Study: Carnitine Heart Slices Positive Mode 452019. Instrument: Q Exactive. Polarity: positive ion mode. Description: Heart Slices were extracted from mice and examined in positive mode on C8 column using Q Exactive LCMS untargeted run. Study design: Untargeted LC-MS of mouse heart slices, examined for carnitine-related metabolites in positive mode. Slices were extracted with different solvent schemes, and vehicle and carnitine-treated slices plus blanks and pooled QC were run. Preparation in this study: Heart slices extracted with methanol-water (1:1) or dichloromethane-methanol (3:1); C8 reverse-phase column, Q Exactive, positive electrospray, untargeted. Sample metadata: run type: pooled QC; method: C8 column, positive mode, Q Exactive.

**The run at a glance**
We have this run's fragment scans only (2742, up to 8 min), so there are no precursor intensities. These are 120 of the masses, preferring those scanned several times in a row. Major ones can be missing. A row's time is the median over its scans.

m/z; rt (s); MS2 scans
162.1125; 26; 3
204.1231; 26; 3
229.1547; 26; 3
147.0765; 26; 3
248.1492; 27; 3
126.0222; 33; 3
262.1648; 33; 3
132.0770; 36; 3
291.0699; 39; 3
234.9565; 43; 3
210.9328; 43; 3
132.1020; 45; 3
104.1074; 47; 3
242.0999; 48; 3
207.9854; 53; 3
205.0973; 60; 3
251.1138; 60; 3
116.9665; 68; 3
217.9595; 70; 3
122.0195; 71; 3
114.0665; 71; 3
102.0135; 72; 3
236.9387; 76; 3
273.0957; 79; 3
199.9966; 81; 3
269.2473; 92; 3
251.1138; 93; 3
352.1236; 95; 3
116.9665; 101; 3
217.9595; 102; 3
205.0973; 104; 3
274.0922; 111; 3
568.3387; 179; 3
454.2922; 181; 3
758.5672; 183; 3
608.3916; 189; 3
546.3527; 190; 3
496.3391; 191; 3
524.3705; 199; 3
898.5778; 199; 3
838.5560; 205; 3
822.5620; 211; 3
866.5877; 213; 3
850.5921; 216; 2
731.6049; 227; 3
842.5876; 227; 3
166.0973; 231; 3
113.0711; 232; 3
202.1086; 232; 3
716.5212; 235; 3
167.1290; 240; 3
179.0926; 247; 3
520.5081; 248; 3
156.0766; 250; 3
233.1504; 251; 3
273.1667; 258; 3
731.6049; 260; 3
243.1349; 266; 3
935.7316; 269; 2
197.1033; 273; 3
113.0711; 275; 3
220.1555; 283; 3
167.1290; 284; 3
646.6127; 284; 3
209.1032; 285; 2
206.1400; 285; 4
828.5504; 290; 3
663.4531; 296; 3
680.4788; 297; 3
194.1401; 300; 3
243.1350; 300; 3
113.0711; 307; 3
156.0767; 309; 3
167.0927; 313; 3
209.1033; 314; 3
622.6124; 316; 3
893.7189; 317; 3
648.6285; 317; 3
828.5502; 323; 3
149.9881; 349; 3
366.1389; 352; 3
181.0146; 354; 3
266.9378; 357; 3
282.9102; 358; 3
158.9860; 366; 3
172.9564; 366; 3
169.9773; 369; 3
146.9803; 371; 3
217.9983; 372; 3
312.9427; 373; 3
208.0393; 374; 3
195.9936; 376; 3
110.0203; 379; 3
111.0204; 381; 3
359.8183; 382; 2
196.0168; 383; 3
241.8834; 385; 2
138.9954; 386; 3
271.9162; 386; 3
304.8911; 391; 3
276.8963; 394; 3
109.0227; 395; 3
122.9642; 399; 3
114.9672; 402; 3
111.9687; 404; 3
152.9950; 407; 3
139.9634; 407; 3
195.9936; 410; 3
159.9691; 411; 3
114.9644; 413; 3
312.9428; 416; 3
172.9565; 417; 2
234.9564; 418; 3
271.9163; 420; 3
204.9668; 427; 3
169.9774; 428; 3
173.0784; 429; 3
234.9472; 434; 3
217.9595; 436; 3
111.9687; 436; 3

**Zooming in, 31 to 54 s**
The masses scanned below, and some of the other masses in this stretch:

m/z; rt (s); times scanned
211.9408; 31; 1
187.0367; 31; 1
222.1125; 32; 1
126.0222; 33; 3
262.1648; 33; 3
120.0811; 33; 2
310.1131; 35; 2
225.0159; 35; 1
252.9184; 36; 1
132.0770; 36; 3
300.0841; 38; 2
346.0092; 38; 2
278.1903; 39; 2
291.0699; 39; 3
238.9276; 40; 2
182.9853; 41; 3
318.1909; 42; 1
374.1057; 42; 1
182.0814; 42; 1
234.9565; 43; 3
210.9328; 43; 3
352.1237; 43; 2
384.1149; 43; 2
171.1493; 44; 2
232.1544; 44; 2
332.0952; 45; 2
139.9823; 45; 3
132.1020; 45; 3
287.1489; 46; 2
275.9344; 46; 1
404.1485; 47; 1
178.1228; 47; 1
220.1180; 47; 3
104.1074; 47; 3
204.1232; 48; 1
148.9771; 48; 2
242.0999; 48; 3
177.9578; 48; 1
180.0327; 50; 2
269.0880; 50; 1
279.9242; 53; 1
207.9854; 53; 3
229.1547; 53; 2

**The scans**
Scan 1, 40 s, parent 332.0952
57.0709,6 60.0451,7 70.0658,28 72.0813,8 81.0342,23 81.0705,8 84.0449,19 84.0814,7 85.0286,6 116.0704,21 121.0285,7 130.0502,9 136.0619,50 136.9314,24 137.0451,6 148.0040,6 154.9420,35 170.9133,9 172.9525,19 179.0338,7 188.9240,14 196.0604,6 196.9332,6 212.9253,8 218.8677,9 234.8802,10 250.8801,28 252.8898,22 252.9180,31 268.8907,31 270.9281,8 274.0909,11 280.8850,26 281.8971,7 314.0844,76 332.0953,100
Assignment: Ion formula C11H19NNaO9+; adduct and structure open. This scan alone may not settle the call. Much of the strong signal is not assigned to this ion.

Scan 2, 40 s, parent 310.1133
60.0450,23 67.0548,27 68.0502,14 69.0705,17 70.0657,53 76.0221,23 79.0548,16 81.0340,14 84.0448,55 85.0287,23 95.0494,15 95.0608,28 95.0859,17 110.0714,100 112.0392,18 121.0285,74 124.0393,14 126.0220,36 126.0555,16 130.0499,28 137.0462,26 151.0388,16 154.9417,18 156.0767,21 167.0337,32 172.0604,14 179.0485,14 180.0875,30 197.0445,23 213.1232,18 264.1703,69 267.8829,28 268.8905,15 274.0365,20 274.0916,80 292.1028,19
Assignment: Ion formula C11H20NO9+; adduct and structure open. Estimated probability 0.93.
Peak assignments: 60.0450: C2H6NO+; 67.0548: C5H7+; 68.0502: C4H6N+; 69.0705: C5H9+; 70.0657: C4H8N+; 79.0548: C6H7+; 81.0340: C5H5O+; 84.0448: C4H6NO+; 85.0287: C4H5O2+; 95.0494: C6H7O+; 95.0859: C7H11+; 112.0392: C5H6NO2+; 121.0285: C7H5O2+; 124.0393: C6H6NO2+; 126.0555: C6H8NO2+; 130.0499: C5H8NO3+; 151.0388: C8H7O3+; 167.0337: C8H7O4+; 172.0604: C7H10NO4+; 180.0875: C6H14NO5+; 197.0445: C9H9O5+; 292.1028: C11H18NO8+ (H2O lost)

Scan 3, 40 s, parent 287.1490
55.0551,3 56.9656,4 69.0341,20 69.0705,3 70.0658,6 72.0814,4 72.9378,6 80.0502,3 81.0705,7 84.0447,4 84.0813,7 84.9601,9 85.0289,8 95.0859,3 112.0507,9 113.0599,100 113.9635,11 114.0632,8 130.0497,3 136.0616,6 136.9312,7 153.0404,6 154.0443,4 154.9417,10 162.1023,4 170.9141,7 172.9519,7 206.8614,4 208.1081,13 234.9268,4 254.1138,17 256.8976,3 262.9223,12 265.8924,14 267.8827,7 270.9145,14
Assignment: [M+H]+ of C14H22O6; best candidate, uncertain: C=C(C)C(=O)OCCOCCOCCOC(=O)C(=C)C. Estimated probability 0.60.
Peak assignments: 69.0341: C4H5O+; 81.0705: C6H9+; 85.0289: C4H5O2+; 113.0599: C6H9O2+; 153.0404: C4H9O6+
Structure candidates for C14H22O6 [M+H]+, most likely first: C=C(C)C(=O)OCCOCCOCCOC(=O)C(=C)C: 60%; other: 40%

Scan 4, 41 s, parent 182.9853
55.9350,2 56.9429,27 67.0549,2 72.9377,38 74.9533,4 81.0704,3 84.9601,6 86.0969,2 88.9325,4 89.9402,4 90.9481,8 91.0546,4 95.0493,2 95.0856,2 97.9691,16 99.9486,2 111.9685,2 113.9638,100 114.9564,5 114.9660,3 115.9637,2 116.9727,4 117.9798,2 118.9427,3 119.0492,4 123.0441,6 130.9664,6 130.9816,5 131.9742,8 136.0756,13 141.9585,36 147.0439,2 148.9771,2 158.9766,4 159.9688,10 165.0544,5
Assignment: Reads as inorganic or metal-containing ion. Estimated probability 0.80.

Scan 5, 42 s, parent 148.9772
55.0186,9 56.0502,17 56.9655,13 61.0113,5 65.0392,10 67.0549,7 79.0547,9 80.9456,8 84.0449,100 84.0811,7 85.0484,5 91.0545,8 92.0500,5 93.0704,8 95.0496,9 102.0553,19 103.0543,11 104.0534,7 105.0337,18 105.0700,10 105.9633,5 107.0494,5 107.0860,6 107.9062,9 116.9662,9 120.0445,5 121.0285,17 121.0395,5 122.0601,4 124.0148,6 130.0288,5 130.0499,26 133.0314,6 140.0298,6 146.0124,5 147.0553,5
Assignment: Formula: undetermined. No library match.

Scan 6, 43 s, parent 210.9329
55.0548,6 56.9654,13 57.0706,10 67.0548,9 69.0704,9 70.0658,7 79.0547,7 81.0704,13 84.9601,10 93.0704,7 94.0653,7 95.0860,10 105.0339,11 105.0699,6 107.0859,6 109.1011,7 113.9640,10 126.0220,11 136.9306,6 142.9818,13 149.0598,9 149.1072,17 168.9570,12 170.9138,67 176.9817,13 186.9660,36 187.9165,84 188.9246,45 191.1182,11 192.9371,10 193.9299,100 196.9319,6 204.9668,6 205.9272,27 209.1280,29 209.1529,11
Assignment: Formula: undetermined. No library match.

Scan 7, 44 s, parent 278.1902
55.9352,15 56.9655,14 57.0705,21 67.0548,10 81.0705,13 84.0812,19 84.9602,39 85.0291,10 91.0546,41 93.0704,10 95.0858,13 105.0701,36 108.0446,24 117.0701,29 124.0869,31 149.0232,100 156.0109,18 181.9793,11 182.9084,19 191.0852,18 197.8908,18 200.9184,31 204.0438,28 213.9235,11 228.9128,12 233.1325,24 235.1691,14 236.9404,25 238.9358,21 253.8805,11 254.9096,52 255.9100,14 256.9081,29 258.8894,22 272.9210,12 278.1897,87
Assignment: Ion formula C20H24N+; adduct and structure open. This scan alone may not settle the call. Much of the strong signal is not assigned to this ion.

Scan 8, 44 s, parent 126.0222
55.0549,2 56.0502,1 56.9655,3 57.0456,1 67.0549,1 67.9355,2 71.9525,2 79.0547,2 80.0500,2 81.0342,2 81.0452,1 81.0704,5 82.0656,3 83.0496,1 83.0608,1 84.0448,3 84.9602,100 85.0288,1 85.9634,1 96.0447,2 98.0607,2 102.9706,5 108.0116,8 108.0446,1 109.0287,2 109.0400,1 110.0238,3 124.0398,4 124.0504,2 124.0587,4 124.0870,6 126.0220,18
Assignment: Ion formula C2H8NO3S+; adduct and structure open. Much of the strong signal is not assigned to this ion.

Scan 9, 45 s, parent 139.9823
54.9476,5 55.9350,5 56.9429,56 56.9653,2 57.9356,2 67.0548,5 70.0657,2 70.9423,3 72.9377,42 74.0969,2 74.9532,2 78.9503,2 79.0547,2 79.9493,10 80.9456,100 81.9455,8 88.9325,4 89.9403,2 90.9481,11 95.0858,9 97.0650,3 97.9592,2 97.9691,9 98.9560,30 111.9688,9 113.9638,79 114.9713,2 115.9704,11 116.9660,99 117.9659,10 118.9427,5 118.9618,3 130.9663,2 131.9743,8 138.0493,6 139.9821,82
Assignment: Reads as inorganic or metal-containing ion. Estimated probability 0.80.

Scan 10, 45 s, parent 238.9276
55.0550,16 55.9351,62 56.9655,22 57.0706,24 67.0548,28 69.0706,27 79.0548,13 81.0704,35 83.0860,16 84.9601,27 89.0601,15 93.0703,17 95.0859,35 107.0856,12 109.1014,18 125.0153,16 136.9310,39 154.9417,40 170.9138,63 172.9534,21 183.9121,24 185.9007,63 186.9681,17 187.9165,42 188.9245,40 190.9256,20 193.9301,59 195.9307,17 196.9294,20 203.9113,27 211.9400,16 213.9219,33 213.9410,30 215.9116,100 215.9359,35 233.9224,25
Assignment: Reads as inorganic or metal-containing ion. This scan alone may not settle the call. Estimated probability 0.78.

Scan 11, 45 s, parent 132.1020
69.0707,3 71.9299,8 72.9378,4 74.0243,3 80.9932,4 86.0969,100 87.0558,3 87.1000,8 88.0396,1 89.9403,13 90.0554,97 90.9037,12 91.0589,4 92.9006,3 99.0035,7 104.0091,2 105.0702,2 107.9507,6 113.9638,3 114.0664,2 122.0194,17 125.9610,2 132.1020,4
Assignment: Ion C6H14NO2+, likely [M+H]+ of C6H13NO2; structure open. This scan alone may not settle the call. Estimated probability 0.88.
Peak assignments: 86.0969: C5H12N+ (CH2O2 lost); 90.0554: C3H8NO2+ (C3H6 lost); 132.1020: precursor
Structure candidates for C6H13NO2 [M+H]+, most likely first: Leucine, CC(C)CC(N)C(=O)O: 10%; 2-(propan-2-ylamino)propanoic acid, CC(C)NC(C)C(=O)O: 3%; other: 87%

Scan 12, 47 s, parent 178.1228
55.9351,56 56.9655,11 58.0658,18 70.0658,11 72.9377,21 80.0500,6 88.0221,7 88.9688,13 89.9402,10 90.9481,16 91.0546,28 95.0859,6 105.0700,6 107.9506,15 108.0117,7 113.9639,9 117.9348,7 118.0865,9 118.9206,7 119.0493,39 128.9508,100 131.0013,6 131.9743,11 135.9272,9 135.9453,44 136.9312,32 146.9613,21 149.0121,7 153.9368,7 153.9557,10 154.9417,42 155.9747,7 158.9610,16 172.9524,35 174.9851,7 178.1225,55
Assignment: Ion formula C11H16NO+; adduct and structure open. This scan alone may not settle the call. Much of the strong signal is not assigned to this ion.

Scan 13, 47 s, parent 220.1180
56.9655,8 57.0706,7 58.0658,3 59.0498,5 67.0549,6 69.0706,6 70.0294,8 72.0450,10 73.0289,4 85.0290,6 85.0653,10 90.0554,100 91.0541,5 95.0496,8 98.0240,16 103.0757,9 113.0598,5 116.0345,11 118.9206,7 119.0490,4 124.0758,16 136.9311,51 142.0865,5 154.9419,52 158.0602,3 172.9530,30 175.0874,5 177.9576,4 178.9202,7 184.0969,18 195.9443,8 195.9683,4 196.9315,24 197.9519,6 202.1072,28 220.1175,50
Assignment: [M+H]+ of C9H17NO5, probably pantothenic acid, CC(C)(CO)C(O)C(=O)NCCC(=O)O. Estimated probability 0.86. Likely class: Organooxygen compounds.
Peak assignments: 57.0706: C4H9+; 59.0498: C3H7O+; 67.0549: C5H7+; 69.0706: C5H9+; 70.0294: C3H4NO+; 72.0450: C3H6NO+; 73.0289: C3H5O2+; 85.0290: C4H5O2+; 85.0653: C5H9O+; 90.0554: C3H8NO2+; 91.0541: C7H7+; 95.0496: C6H7O+; 98.0240: C4H4NO2+; 103.0757: C5H11O2+ (piece *C(O)C(C)(C)CO); 113.0598: C6H9O2+; 116.0345: C4H6NO3+ (piece *C(=O)NCCC(=O)O); 124.0758: C7H10NO+; 142.0865: C7H12NO2+ (C2H6O3 lost); 184.0969: C9H14NO3+ (2 H2O lost); 202.1072: C9H16NO4+ (H2O lost); 220.1175: precursor
Structure candidates for C9H17NO5 [M+H]+, most likely first: pantothenic acid, CC(C)(CO)C(O)C(=O)NCCC(=O)O: 86%; other: 14%

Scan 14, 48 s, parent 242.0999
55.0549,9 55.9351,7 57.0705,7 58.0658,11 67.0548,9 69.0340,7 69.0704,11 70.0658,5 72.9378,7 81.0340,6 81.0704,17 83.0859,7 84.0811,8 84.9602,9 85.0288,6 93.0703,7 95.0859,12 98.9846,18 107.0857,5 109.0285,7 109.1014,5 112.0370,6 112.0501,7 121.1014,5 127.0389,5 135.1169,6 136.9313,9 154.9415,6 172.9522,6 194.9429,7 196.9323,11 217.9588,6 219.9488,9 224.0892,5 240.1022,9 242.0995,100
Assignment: [M+Na]+ of C9H17NO5; best candidate, uncertain: pantothenic acid, CC(C)(CO)C(O)C(=O)NCCC(=O)O. This scan alone may not settle the call. Estimated probability 0.57.
Peak assignments: 55.0549: C4H7+; 57.0705: C4H9+; 58.0658: C3H8N+; 67.0548: C5H7+; 69.0340: C4H5O+; 69.0704: C5H9+; 70.0658: C4H8N+; 81.0340: C5H5O+; 81.0704: C6H9+; 83.0859: C6H11+; 84.0811: C5H10N+; 85.0288: C4H5O2+; 93.0703: C7H9+; 95.0859: C7H11+; 107.0857: C8H11+; 109.0285: C6H5O2+; 109.1014: C8H13+; 112.0370: C3H7NNaO2+; 121.1014: C9H13+; 127.0389: C6H7O3+; 224.0892: C9H15NNaO4+ (H2O lost); 242.0995: precursor
Structure candidates for C9H17NO5 [M+Na]+, most likely first: pantothenic acid, CC(C)(CO)C(O)C(=O)NCCC(=O)O: 57%; other: 43%

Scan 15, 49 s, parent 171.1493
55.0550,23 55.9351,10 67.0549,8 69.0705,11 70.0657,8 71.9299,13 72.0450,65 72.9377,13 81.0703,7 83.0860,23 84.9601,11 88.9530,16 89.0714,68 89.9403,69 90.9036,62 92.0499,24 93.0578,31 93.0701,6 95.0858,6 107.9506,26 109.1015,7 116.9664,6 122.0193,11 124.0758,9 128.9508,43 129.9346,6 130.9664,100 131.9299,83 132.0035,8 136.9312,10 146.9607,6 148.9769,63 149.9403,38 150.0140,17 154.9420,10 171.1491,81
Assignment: Tentative composition C9H19N2O+. This scan alone may not settle the call. Much of the strong signal is not assigned to this ion.

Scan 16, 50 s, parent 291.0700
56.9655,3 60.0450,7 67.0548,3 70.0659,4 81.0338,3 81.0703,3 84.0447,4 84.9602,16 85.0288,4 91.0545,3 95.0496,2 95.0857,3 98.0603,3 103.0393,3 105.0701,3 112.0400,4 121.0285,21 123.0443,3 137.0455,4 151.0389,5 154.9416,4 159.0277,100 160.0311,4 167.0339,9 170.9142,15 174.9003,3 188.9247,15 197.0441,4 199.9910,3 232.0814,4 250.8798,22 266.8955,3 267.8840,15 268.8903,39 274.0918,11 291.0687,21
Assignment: [M+Na]+ of C10H12N4O5; best candidate, uncertain: Inosine, O=c1nc[nH]c2c1ncn2C1OC(CO)C(O)C1O.

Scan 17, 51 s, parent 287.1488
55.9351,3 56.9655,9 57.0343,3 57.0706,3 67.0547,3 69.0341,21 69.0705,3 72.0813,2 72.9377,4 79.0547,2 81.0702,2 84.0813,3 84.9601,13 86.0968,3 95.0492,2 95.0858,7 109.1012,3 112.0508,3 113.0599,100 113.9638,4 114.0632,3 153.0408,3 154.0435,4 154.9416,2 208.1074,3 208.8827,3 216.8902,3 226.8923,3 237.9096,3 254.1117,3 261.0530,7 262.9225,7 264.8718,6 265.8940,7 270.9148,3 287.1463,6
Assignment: [M+H]+ of C14H22O6; best candidate, uncertain: C=C(C)C(=O)OCCOCCOCCOC(=O)C(=C)C. Estimated probability 0.69.
Peak assignments: 69.0341: C4H5O+; 95.0858: C7H11+; 113.0599: C6H9O2+; 287.1463: precursor
Structure candidates for C14H22O6 [M+H]+, most likely first: C=C(C)C(=O)OCCOCCOCCOC(=O)C(=C)C: 69%; other: 31%

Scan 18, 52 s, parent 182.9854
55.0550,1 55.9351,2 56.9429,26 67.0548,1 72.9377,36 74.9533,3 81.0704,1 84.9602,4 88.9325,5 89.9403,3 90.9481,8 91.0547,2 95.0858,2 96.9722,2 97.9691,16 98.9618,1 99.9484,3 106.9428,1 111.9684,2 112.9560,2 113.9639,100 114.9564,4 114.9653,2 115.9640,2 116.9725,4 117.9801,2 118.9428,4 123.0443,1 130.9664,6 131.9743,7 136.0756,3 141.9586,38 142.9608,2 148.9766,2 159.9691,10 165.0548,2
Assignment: Reads as inorganic or metal-containing ion. Estimated probability 0.80.

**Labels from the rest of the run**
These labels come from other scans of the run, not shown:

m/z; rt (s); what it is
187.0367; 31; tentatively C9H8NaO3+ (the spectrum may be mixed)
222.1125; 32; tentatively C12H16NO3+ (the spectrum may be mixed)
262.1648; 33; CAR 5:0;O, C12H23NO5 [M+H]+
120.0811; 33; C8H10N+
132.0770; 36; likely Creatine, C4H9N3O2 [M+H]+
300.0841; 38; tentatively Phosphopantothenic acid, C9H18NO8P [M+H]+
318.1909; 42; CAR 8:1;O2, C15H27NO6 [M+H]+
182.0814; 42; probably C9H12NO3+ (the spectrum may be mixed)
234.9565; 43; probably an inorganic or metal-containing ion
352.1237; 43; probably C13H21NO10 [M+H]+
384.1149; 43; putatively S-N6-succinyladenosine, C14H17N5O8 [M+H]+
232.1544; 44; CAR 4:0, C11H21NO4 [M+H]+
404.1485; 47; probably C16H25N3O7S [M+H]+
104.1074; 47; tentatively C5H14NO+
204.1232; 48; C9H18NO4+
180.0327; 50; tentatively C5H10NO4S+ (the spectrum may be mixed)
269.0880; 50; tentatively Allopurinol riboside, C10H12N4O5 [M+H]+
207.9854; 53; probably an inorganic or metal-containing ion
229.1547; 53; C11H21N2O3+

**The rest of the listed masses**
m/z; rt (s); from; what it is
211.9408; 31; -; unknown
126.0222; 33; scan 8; probably C2H8NO3S+ (the spectrum may be mixed)
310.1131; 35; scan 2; C11H20NO9+
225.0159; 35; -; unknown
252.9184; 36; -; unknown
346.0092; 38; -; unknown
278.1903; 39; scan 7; probably C20H24N+ (the spectrum may be mixed)
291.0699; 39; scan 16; tentatively Inosine, C10H12N4O5 [M+Na]+
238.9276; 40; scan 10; probably an inorganic or metal-containing ion
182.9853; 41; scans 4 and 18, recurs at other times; probably an inorganic or metal-containing ion (perhaps background, or a peak's tail)
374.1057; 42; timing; probably [M+Na]+ of the molecule that gives 352.1237 (C13H21NO10)
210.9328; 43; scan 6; unknown
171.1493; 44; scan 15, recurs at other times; tentatively C9H19N2O+ (the spectrum may be mixed) (perhaps background, or a peak's tail)
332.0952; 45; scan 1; probably C11H19NNaO9+ (the spectrum may be mixed)
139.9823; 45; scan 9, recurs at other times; probably an inorganic or metal-containing ion (perhaps background, or a peak's tail)
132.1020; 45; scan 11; probably C6H13NO2 [M+H]+
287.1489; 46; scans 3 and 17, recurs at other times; tentatively C=C(C)C(=O)OCCOCCOCCOC(=O)C(=C)C, C14H22O6 [M+H]+, usually a lab contaminant (perhaps background, or a peak's tail)
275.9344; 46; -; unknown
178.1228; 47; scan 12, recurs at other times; probably C11H16NO+ (the spectrum may be mixed) (perhaps background, or a peak's tail)
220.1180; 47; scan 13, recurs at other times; likely pantothenic acid, C9H17NO5 [M+H]+ (perhaps background, or a peak's tail)
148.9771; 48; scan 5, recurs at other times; unknown (perhaps background, or a peak's tail)
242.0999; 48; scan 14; tentatively pantothenic acid, C9H17NO5 [M+Na]+
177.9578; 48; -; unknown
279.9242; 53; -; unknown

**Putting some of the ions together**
- At 43 s, 2 masses probably come from one molecule, C13H21NO10: 352.1237 [M+H]+ and 374.1057 [M+Na]+.